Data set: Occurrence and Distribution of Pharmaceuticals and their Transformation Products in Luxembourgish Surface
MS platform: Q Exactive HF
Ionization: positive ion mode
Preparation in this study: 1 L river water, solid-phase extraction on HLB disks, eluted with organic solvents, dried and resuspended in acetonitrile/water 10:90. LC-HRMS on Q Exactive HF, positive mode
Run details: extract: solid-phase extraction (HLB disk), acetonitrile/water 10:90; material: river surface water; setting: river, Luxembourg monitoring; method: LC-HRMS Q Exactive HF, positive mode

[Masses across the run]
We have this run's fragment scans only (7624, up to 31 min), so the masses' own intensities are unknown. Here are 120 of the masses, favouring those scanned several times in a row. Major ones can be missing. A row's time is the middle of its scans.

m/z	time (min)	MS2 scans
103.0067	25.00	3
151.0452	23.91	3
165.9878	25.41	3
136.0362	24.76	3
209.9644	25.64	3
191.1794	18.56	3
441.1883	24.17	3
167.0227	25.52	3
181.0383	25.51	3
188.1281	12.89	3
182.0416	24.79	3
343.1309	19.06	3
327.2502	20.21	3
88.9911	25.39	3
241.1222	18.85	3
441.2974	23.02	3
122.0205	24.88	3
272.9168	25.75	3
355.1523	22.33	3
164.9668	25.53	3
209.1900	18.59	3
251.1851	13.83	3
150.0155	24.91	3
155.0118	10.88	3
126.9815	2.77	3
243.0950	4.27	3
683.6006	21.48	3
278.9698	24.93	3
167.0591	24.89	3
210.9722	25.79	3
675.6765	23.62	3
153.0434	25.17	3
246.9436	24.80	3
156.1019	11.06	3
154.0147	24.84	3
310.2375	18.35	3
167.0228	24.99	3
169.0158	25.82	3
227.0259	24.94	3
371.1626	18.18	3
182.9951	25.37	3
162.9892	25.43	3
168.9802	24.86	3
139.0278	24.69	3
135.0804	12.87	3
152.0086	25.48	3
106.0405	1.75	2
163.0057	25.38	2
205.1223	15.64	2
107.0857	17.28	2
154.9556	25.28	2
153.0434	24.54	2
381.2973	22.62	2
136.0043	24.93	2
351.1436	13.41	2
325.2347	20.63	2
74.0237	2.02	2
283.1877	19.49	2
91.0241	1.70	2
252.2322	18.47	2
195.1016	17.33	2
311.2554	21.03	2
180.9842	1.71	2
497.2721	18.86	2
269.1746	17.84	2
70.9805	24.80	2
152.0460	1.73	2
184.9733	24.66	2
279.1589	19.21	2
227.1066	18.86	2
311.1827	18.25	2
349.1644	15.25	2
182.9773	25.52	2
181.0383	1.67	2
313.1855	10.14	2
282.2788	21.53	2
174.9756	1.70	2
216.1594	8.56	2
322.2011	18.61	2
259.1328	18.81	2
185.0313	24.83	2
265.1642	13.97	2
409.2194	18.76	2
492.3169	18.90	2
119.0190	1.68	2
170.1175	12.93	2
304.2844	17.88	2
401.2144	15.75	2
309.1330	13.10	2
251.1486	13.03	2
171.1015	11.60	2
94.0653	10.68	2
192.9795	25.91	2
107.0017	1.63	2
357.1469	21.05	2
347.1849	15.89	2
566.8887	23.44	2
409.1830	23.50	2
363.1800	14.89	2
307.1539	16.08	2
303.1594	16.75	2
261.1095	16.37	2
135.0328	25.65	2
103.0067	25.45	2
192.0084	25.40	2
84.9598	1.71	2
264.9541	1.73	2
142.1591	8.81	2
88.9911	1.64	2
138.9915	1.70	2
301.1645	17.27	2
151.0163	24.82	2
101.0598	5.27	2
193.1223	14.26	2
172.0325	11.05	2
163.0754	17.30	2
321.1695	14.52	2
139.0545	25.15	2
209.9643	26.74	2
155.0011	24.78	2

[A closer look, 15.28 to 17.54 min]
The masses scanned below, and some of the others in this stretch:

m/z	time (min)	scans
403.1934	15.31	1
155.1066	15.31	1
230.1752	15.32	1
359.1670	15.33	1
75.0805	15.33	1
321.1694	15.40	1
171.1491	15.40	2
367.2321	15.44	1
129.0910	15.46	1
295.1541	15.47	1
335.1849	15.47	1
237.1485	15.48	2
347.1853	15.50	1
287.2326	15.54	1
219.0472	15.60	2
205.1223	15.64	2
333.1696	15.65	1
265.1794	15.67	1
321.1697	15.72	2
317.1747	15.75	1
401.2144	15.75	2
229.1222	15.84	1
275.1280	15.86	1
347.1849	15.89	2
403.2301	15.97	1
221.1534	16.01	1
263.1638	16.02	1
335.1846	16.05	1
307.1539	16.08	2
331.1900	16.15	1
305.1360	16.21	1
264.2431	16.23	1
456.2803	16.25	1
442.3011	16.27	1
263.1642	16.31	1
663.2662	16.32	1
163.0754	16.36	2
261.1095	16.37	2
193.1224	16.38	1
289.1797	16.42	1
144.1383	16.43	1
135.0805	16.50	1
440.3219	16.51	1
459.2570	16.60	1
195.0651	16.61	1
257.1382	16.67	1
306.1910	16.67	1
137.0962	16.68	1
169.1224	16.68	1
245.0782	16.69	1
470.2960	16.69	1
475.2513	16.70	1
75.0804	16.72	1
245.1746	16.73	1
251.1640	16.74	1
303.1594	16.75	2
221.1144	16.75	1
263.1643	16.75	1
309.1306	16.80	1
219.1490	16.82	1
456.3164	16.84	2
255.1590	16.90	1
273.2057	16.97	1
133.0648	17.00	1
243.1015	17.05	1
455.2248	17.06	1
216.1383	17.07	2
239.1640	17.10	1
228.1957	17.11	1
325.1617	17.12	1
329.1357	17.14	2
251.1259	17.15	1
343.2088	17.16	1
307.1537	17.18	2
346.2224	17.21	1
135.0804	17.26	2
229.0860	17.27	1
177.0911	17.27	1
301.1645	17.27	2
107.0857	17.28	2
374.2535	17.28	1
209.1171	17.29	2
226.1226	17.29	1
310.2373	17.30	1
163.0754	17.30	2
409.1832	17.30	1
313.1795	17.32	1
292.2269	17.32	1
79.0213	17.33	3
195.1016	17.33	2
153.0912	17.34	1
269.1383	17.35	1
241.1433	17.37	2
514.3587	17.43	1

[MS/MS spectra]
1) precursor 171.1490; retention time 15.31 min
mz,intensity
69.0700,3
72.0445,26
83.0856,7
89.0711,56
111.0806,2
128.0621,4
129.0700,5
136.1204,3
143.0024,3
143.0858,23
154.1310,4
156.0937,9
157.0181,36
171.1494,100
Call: [M+H]+ of C9H18N2O; a weak lead is 3-Cyclohexyl-1,1-dimethylurea, CN(C)C(=O)NC1CCCCC1 or something close to it. Confidence 0.50.
Assigned peaks: 69.0700 C5H9+ | 72.0445 C3H6NO+ loss of C6H13N | 83.0856 C6H11+ loss of C3H8N2O | 89.0711 C3H9N2O+ loss of C6H10 | 111.0806 C7H11O+ loss of C2H8N2 | 171.1494 precursor
Possible structures for C9H18N2O [M+H]+ (probability): 3-Cyclohexyl-1,1-dimethylurea, CN(C)C(=O)NC1CCCCC1, p=31% | not listed, p=69%

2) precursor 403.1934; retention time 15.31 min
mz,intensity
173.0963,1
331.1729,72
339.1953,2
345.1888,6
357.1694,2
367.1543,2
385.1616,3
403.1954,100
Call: C17H32NaO9+; most likely C17H32O9 as [M+Na]+. No structure assigned. This scan alone may not settle the call. Confidence 0.77.
Assigned peaks: 331.1729 C14H28NaO7+ loss of C3H4O2 | 345.1888 C15H30NaO7+ loss of C2H2O2 | 403.1954 precursor
Possible structures for C17H32O9 [M+Na]+ (probability): C=CCOCCOCCOCCOCCOCCOCCOCC(=O)O, p=17% | C=COCCOCCOCCOCCOCCOCCOCCC(=O)O, p=11% | C=CC(=O)OCCOCCOCCOCCOCCOCCOCCO, p=3% | not listed, p=69%

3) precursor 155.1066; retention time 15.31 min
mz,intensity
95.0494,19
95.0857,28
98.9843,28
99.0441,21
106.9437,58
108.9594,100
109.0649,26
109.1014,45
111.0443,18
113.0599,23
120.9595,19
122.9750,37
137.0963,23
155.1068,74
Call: C9H15O2+; most likely C9H14O2 as [M+H]+. No structure assigned. Confidence 0.94.
Assigned peaks: 95.0494 C6H7O+ loss of C3H8O | 95.0857 C7H11+ loss of C2H4O2 | 99.0441 C5H7O2+ loss of C4H8 | 109.0649 C7H9O+ loss of C2H6O | 109.1014 C8H13+ loss of CH2O2 | 111.0443 C6H7O2+ loss of C3H8 | 113.0599 C6H9O2+ loss of C3H6 | 137.0963 C9H13O+ loss of H2O | 155.1068 precursor

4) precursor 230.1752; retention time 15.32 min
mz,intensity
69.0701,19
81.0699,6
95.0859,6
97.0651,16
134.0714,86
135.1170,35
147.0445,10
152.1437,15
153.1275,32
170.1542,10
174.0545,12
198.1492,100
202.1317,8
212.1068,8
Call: Tentative composition C12H24NO3+. This spectrum alone may not be enough to confirm it. Confidence 0.78.
Assigned peaks: 69.0701 C5H9+ | 81.0699 C6H9+ | 95.0859 C7H11+ | 97.0651 C6H9O+ | 135.1170 C10H15+ | 152.1437 C10H18N+ loss of C2H6O3 | 153.1275 C10H17O+ loss of C2H7NO2 | 170.1542 C10H20NO+ loss of C2H4O2 | 198.1492 C11H20NO2+ loss of CH4O

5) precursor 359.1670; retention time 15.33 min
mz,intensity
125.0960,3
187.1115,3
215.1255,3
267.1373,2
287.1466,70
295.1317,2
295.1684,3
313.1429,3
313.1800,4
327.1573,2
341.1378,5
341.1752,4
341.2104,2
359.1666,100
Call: C15H28NaO8+; most likely C15H28O8 as [M+Na]+. No structure assigned. This scan alone may not settle the call. Confidence 0.87.
Assigned peaks: 215.1255 C9H20NaO4+ | 287.1466 C12H24NaO6+ loss of C3H4O2 | 359.1666 precursor
Possible structures for C15H28O8 [M+Na]+ (probability): C=COCCOCCOCCOCCOCCOCCC(=O)O, p=10% | not listed, p=90%

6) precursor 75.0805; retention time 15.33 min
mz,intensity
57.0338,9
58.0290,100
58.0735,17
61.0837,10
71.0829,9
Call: Tentative composition C4H11O+. This scan alone may not settle the call.

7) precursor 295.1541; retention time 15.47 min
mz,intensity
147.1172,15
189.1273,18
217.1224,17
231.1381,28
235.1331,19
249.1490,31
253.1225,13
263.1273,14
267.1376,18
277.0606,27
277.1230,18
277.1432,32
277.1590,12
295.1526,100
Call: Precursor loses H2O to 277.1432, CH2O2 to 249.1490, C2H4O2 to 235.1331, CH2O2 + H2O to 231.1381. Ranked ion formulas (unconfirmed): C16H23O5+ 0.89. The first would be C16H22O5 as [M+H]+. Assuming C16H23O5+: assigned product ions: 277.1432 C16H21O4+, 263.1273 C15H19O4+, 249.1490 C15H21O3+, 235.1331 C14H19O3+, 231.1381 C15H19O2+, 217.1224 C14H17O2+, 189.1273 C13H17O+, 147.1172 C11H15+. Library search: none. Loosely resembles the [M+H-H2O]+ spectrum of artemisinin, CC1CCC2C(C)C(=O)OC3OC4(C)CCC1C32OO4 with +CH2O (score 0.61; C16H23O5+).

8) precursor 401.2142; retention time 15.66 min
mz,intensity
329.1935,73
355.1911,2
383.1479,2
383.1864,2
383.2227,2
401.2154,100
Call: C18H34NaO8+; most likely C18H34O8 as [M+Na]+. No structure assigned. Confidence 0.71.
Assigned peaks: 329.1935 C15H30NaO6+ loss of C3H4O2 | 401.2154 precursor
Possible structures for C18H34O8 [M+Na]+ (probability): CCCCCCC(=O)OCCOCCOCCOCCOCCC(=O)O, p=19% | C=CC(=O)OCCOCCOCCOCCOCCOCCOC(C)C, p=5% | C=CC(=O)OCCOCCOCCOCCOCCOCCOCCC, p=3% | not listed, p=73%

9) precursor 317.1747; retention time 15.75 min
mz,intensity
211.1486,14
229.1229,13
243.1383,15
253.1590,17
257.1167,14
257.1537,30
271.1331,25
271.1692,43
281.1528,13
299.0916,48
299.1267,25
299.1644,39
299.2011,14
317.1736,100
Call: C19H25O4+; most likely C19H24O4 as [M+H]+. No structure assigned. Confidence 0.72.
Assigned peaks: 211.1486 C16H19+ | 229.1229 C15H17O2+ loss of C4H8O2 | 243.1383 C16H19O2+ loss of C3H6O2 | 253.1590 C18H21O+ loss of CH2O2 + H2O | 257.1167 C16H17O3+ loss of C3H8O | 257.1537 C17H21O2+ loss of C2H4O2 | 271.1331 C17H19O3+ loss of C2H6O | 271.1692 C18H23O2+ loss of CH2O2 | 299.1644 C19H23O3+ loss of H2O | 317.1736 precursor

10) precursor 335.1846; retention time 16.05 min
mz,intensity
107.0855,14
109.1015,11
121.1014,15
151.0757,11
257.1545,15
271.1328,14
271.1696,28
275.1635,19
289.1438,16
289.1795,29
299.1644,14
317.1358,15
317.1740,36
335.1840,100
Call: The ion is C19H27O5+. Confidence 1.00.
Assigned peaks: 107.0855 C8H11+ | 109.1015 C8H13+ | 121.1014 C9H13+ | 151.0757 C9H11O2+ | 257.1545 C17H21O2+ loss of C2H6O3 | 271.1328 C17H19O3+ | 271.1696 C18H23O2+ loss of CH2O2 + H2O | 275.1635 C17H23O3+ loss of C2H4O2 | 289.1438 C17H21O4+ loss of C2H6O | 289.1795 C18H25O3+ loss of CH2O2 | 299.1644 C19H23O3+ loss of 2 H2O | 317.1740 C19H25O4+ loss of H2O | 335.1840 precursor

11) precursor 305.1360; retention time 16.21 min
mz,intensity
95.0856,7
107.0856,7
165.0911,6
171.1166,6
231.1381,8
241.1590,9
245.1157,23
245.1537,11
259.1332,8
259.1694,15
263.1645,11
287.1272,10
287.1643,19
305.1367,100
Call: C15H22NaO5+; most likely C15H22O5 as [M+Na]+. No structure assigned. Confidence 0.95.
Assigned peaks: 95.0856 C7H11+ | 107.0856 C8H11+ | 165.0911 C10H13O2+ | 171.1166 C13H15+ | 231.1381 C15H19O2+ | 245.1157 C13H18NaO3+ loss of C2H4O2 | 305.1367 precursor

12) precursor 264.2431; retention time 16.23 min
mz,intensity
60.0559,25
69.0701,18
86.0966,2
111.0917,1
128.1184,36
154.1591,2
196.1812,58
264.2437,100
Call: C16H30N3+; most likely C16H29N3 as [M+H]+. No structure assigned. Confidence 0.95.
Assigned peaks: 69.0701 C5H9+ | 128.1184 C6H14N3+ | 196.1812 C11H22N3+ loss of C5H8 | 264.2437 precursor
Possible structures for C16H29N3 [M+H]+ (probability): 1,2,3-tris(3-methylbut-2-enyl)guanidine, CC(C)=CCN=C(NCC=C(C)C)NCC=C(C)C, p=15% | CC(C)=CCNC(=N)N(CC=C(C)C)CC=C(C)C (in silico), p=4% | not listed, p=81%

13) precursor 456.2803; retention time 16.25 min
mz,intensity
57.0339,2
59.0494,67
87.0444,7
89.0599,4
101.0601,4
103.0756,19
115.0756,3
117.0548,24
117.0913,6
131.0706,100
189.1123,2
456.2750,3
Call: C20H42NO10+; most likely C20H38O10 as [M+NH4]+. No structure assigned. Confidence 0.94.
Assigned peaks: 59.0494 C3H7O+ | 87.0444 C4H7O2+ | 89.0599 C4H9O2+ | 103.0756 C5H11O2+ | 117.0548 C5H9O3+ | 117.0913 C6H13O2+ | 131.0706 C6H11O3+

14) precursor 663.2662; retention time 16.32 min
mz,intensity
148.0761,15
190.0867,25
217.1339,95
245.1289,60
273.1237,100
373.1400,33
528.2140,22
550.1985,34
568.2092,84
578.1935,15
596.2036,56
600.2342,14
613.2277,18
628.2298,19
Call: Precursor loses H2O + NH3 to 628.2298. Ranked ion formulas (unconfirmed): C34H39N4O10+ 0.35. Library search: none.

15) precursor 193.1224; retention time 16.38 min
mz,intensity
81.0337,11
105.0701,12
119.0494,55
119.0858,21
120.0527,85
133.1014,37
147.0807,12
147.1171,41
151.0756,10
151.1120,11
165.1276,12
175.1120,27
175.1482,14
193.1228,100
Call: The ion is C12H17O2+. Confidence 1.00.
Assigned peaks: 81.0337 C5H5O+ | 105.0701 C8H9+ loss of C4H8O2 | 119.0494 C8H7O+ loss of C4H10O | 119.0858 C9H11+ loss of C3H6O2 | 133.1014 C10H13+ loss of C2H4O2 | 147.0807 C10H11O+ loss of C2H6O | 147.1171 C11H15+ loss of CH2O2 | 151.0756 C9H11O2+ loss of C3H6 | 151.1120 C10H15O+ loss of C2H2O | 165.1276 C11H17O+ loss of CO | 175.1120 C12H15O+ loss of H2O | 193.1228 precursor

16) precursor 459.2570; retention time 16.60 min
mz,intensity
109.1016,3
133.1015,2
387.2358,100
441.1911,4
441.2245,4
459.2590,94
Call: Ranked ion formulas (unconfirmed): C27H39O4S+ 0.21. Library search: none.

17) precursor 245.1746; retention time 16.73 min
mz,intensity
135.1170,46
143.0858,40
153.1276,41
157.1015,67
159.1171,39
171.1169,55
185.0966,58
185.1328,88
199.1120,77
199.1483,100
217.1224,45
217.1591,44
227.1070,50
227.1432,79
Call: Tentative composition C13H25O4+. This ion alone may not settle the call.

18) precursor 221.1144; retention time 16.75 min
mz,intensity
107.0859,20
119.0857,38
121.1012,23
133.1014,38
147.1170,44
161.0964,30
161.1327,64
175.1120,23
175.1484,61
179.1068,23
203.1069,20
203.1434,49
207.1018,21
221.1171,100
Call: Small ions: 121.1012 C9H13+, 107.0859 C8H11+. No formula scored well. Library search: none.

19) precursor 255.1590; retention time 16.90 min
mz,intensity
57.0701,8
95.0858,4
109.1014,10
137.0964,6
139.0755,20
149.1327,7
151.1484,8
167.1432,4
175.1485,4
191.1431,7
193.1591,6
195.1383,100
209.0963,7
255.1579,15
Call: The ion is C14H23O4+. Confidence 0.99.
Assigned peaks: 57.0701 C4H9+ | 109.1014 C8H13+ | 137.0964 C9H13O+ | 139.0755 C8H11O2+ | 149.1327 C11H17+ | 151.1484 C11H19+ | 191.1431 C13H19O+ loss of CH2O2 + H2O | 193.1591 C13H21O+ loss of CH2O3 | 195.1383 C12H19O2+ loss of C2H4O2 | 255.1579 precursor

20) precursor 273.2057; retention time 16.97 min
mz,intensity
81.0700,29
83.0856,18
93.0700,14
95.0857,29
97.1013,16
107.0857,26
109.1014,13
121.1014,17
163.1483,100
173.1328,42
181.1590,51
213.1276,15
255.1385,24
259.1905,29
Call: C15H29O4+; most likely C15H28O4 as [M+H]+. No structure assigned. Confidence 0.95.
Assigned peaks: 81.0700 C6H9+ | 83.0856 C6H11+ | 93.0700 C7H9+ | 95.0857 C7H11+ | 97.1013 C7H13+ | 107.0857 C8H11+ | 109.1014 C8H13+ | 121.1014 C9H13+ | 163.1483 C12H19+ | 173.1328 C13H17+ | 181.1590 C12H21O+ loss of C3H8O3 | 259.1905 C14H27O4+ loss of CH2
Possible structures for C15H28O4 [M+H]+ (probability): Dimethyl brassylate, COC(=O)CCCCCCCCCCCC(=O)OC, p=15% | not listed, p=85%

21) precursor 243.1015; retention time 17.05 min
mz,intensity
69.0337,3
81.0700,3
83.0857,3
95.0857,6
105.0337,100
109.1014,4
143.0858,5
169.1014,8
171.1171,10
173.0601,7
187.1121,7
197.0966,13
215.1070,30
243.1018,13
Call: The ion is C15H15O3+. Confidence 1.00.
Assigned peaks: 95.0857 C7H11+ | 105.0337 C7H5O+ | 143.0858 C11H11+ | 169.1014 C13H13+ loss of C2H2O3 | 171.1171 C13H15+ loss of C2O3 | 173.0601 C11H9O2+ loss of C4H6O | 187.1121 C13H15O+ loss of C2O2 | 197.0966 C14H13O+ loss of CH2O2 | 215.1070 C14H15O2+ loss of CO | 243.1018 precursor

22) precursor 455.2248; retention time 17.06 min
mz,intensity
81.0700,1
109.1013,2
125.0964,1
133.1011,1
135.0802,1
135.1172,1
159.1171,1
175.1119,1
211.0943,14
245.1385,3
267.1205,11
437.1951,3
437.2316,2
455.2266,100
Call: Tentative composition C21H36NaO9+. Confidence 0.82.
Assigned peaks: 81.0700 C6H9+ | 109.1013 C8H13+ | 125.0964 C8H13O+ | 133.1011 C10H13+ | 135.0802 C9H11O+ | 135.1172 C10H15+ | 159.1171 C12H15+ | 175.1119 C12H15O+ | 211.0943 C9H16NaO4+ | 245.1385 C12H21O5+ | 267.1205 C12H20NaO5+ | 455.2266 precursor

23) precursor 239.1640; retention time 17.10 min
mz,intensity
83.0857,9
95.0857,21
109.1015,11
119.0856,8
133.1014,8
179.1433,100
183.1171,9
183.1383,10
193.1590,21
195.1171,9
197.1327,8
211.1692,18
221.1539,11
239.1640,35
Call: The ion is C14H23O3+. Confidence 0.96.
Assigned peaks: 83.0857 C6H11+ | 95.0857 C7H11+ | 109.1015 C8H13+ | 119.0856 C9H11+ | 133.1014 C10H13+ | 179.1433 C12H19O+ loss of C2H4O2 | 183.1383 C11H19O2+ loss of C3H4O | 193.1590 C13H21O+ loss of CH2O2 | 211.1692 C13H23O2+ loss of CO | 221.1539 C14H21O2+ loss of H2O | 239.1640 precursor

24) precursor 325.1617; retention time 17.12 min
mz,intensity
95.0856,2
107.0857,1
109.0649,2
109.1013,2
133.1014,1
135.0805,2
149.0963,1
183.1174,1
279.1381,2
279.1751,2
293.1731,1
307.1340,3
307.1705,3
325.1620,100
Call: Tentative composition C15H26NaO6+. This spectrum alone may not be enough to confirm it.

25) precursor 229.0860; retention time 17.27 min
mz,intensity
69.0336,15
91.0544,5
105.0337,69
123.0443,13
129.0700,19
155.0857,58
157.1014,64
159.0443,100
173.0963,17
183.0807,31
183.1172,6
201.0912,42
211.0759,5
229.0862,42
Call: The ion is C14H13O3+. Confidence 0.99.
Assigned peaks: 69.0336 C4H5O+ | 91.0544 C7H7+ | 105.0337 C7H5O+ | 123.0443 C7H7O2+ | 129.0700 C10H9+ | 155.0857 C12H11+ loss of C2H2O3 | 157.1014 C12H13+ loss of C2O3 | 159.0443 C10H7O2+ loss of C4H6O | 173.0963 C12H13O+ loss of C2O2 | 183.0807 C13H11O+ loss of CH2O2 | 201.0912 C13H13O2+ loss of CO | 211.0759 C14H11O2+ loss of H2O | 229.0862 precursor

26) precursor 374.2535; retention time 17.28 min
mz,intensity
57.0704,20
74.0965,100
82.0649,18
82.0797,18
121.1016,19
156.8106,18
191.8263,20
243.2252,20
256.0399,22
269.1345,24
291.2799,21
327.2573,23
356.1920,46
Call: Small ions: 121.1016 C9H13+, 82.0649 C5H8N+, 74.0965 C4H12N+, 57.0704 C4H9+. No formula scored well. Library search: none.

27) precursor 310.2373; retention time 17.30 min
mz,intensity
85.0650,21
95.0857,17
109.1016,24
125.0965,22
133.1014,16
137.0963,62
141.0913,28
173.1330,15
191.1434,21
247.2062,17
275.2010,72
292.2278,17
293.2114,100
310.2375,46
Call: The ion is C18H32NO3+. Confidence 0.99.
Assigned peaks: 85.0650 C5H9O+ | 95.0857 C7H11+ | 109.1016 C8H13+ | 125.0965 C8H13O+ | 133.1014 C10H13+ | 137.0963 C9H13O+ | 141.0913 C8H13O2+ | 191.1434 C13H19O+ | 247.2062 C17H27O+ loss of CH5NO2 | 275.2010 C18H27O2+ loss of H2O + NH3 | 292.2278 C18H30NO2+ loss of H2O | 293.2114 C18H29O3+ loss of NH3 | 310.2375 precursor

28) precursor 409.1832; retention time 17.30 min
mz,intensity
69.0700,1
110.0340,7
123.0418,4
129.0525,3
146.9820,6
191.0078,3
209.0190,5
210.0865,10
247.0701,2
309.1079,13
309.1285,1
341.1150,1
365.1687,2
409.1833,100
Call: Tentative composition C19H30NaO8+. This spectrum alone may not be enough to confirm it.

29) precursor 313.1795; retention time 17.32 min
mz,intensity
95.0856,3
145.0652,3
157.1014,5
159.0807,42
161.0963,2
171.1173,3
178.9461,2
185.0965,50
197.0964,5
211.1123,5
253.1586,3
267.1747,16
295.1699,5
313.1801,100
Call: The ion is C20H25O3+. Confidence 1.00. Class: Prenol lipids.
Assigned peaks: 95.0856 C7H11+ | 145.0652 C10H9O+ | 157.1014 C12H13+ | 159.0807 C11H11O+ | 161.0963 C11H13O+ | 171.1173 C13H15+ | 185.0965 C13H13O+ | 197.0964 C14H13O+ | 211.1123 C15H15O+ | 253.1586 C18H21O+ loss of C2H4O2 | 267.1747 C19H23O+ loss of CH2O2 | 295.1699 C20H23O2+ loss of H2O | 313.1801 precursor

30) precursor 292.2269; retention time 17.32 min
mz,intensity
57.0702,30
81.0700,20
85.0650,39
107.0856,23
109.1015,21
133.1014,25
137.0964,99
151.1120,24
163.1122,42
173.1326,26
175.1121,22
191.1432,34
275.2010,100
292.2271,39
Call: Tentative composition C18H30NO2+. Confidence 0.79.
Assigned peaks: 57.0702 C4H9+ | 81.0700 C6H9+ | 85.0650 C5H9O+ | 107.0856 C8H11+ | 109.1015 C8H13+ | 133.1014 C10H13+ | 137.0964 C9H13O+ | 151.1120 C10H15O+ | 163.1122 C11H15O+ | 173.1326 C13H17+ | 175.1121 C12H15O+ | 191.1432 C13H19O+ | 275.2010 C18H27O2+ loss of NH3 | 292.2271 precursor

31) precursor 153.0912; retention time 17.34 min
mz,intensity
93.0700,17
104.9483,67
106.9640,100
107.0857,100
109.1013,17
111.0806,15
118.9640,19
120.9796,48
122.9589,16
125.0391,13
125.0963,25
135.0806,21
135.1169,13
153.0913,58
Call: The ion is C9H13O2+.

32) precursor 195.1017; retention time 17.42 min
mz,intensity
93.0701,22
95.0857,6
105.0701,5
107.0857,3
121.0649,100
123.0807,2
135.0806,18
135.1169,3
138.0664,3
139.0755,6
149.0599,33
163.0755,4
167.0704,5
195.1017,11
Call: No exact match. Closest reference: Genipin, COC(=O)C1=COC(O)C2C(CO)=CCC12 ([M+H-H2O]+ 209.0808), shifted by -13.9793 (+H2 -O). Ion formula C11H15O3+. The formula is firmer than the structure.
Assigned peaks: 93.0701 C7H9+ | 95.0857 C7H11+ | 105.0701 C8H9+ loss of C3H6O3 | 107.0857 C8H11+ loss of C3H4O3 | 121.0649 C8H9O+ loss of C3H6O2 | 135.0806 C9H11O+ loss of C2H4O2 | 149.0599 C9H9O2+ loss of C2H6O | 163.0755 C10H11O2+ loss of CH4O | 167.0704 C9H11O3+ loss of C2H4 | 195.1017 precursor

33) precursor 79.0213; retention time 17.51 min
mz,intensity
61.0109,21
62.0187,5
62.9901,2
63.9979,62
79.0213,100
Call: Dimethyl sulfoxide, C[S+](C)[O-]; C2H6OS, [M+H]+. No standard was run. Confidence 0.90.
Assigned peaks: 61.0109 C2H5S+ loss of H2O | 79.0213 precursor
Possible structures for C2H6OS [M+H]+ (probability): Dimethyl sulfoxide, C[S+](C)[O-], p=90% | not listed, p=10%

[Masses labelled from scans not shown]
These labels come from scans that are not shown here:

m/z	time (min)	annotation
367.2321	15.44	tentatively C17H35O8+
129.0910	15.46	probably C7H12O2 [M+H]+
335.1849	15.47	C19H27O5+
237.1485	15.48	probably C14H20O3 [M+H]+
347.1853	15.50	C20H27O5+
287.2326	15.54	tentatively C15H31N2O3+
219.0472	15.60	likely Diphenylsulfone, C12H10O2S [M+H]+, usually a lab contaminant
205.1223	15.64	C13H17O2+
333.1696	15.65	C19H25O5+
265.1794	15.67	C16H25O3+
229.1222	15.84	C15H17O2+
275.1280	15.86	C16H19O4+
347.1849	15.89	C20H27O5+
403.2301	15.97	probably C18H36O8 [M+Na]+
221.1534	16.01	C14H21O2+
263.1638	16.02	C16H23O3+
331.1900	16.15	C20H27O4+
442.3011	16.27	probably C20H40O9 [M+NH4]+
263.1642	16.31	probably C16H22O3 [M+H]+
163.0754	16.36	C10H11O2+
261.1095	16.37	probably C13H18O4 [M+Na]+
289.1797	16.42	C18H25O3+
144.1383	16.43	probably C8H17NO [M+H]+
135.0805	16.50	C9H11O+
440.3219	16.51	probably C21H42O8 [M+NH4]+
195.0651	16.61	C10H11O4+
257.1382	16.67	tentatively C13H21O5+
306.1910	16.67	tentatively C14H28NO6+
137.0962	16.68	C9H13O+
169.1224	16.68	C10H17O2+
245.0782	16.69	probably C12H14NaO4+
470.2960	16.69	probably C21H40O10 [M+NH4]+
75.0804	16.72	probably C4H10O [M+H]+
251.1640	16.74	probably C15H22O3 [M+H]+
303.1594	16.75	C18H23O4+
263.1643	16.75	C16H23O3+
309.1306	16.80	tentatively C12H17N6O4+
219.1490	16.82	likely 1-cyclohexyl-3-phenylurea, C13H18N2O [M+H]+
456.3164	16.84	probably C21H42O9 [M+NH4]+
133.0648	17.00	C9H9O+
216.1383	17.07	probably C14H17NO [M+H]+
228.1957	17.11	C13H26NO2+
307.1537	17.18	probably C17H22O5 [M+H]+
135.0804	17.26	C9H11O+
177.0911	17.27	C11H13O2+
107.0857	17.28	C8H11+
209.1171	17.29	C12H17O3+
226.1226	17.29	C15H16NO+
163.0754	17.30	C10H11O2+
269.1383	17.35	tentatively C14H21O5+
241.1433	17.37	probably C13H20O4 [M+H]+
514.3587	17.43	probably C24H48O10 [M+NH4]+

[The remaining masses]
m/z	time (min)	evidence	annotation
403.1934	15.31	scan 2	probably C17H32O9 [M+Na]+
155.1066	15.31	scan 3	probably C9H14O2 [M+H]+
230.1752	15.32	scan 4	tentatively C12H24NO3+
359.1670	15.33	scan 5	probably C15H28O8 [M+Na]+
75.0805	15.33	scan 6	tentatively C4H11O+
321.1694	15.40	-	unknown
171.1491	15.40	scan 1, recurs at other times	tentatively 3-Cyclohexyl-1,1-dimethylurea or an isomer, C9H18N2O [M+H]+ (perhaps background, or a peak's tail)
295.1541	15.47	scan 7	unknown
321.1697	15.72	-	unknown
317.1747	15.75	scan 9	probably C19H24O4 [M+H]+
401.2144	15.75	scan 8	probably C18H34O8 [M+Na]+
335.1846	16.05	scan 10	C19H27O5+
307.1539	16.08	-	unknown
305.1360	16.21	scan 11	probably C15H22O5 [M+Na]+
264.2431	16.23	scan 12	probably C16H29N3 [M+H]+
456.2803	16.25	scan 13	probably C20H38O10 [M+NH4]+
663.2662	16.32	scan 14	unknown
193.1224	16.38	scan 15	C12H17O2+
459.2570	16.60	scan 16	unknown
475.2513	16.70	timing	probably [M+Na]+ of the molecule that gives 470.2960 (C21H40O10)
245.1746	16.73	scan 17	tentatively C13H25O4+
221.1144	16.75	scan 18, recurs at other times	unknown (perhaps background, or a peak's tail)
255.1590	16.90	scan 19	C14H23O4+
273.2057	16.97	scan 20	probably C15H28O4 [M+H]+
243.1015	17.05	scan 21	C15H15O3+
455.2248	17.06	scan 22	tentatively C21H36NaO9+
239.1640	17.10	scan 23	C14H23O3+
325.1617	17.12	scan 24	tentatively C15H26NaO6+
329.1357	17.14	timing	probably [M+Na]+ of the molecule that gives 307.1537 (C17H22O5)
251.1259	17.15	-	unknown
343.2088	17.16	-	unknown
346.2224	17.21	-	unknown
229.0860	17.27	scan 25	C14H13O3+
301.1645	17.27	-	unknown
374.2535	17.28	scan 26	unknown
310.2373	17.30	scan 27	C18H32NO3+
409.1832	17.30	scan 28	tentatively C19H30NaO8+
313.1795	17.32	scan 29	C20H25O3+
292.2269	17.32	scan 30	tentatively C18H30NO2+
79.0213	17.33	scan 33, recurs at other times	Dimethyl sulfoxide, C2H6OS [M+H]+, usually a lab contaminant (perhaps background, or a peak's tail)
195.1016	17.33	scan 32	C11H15O3+
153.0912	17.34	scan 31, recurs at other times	probably C9H13O2+ (perhaps background, or a peak's tail)

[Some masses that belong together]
- At 16.69 min, 2 masses probably come from one molecule, C21H40O10: 470.2960 [M+NH4]+ and 475.2513 [M+Na]+.
- At 17.18 min, 2 masses probably come from one molecule, C17H22O5: 307.1537 [M+H]+ and 329.1357 [M+Na]+.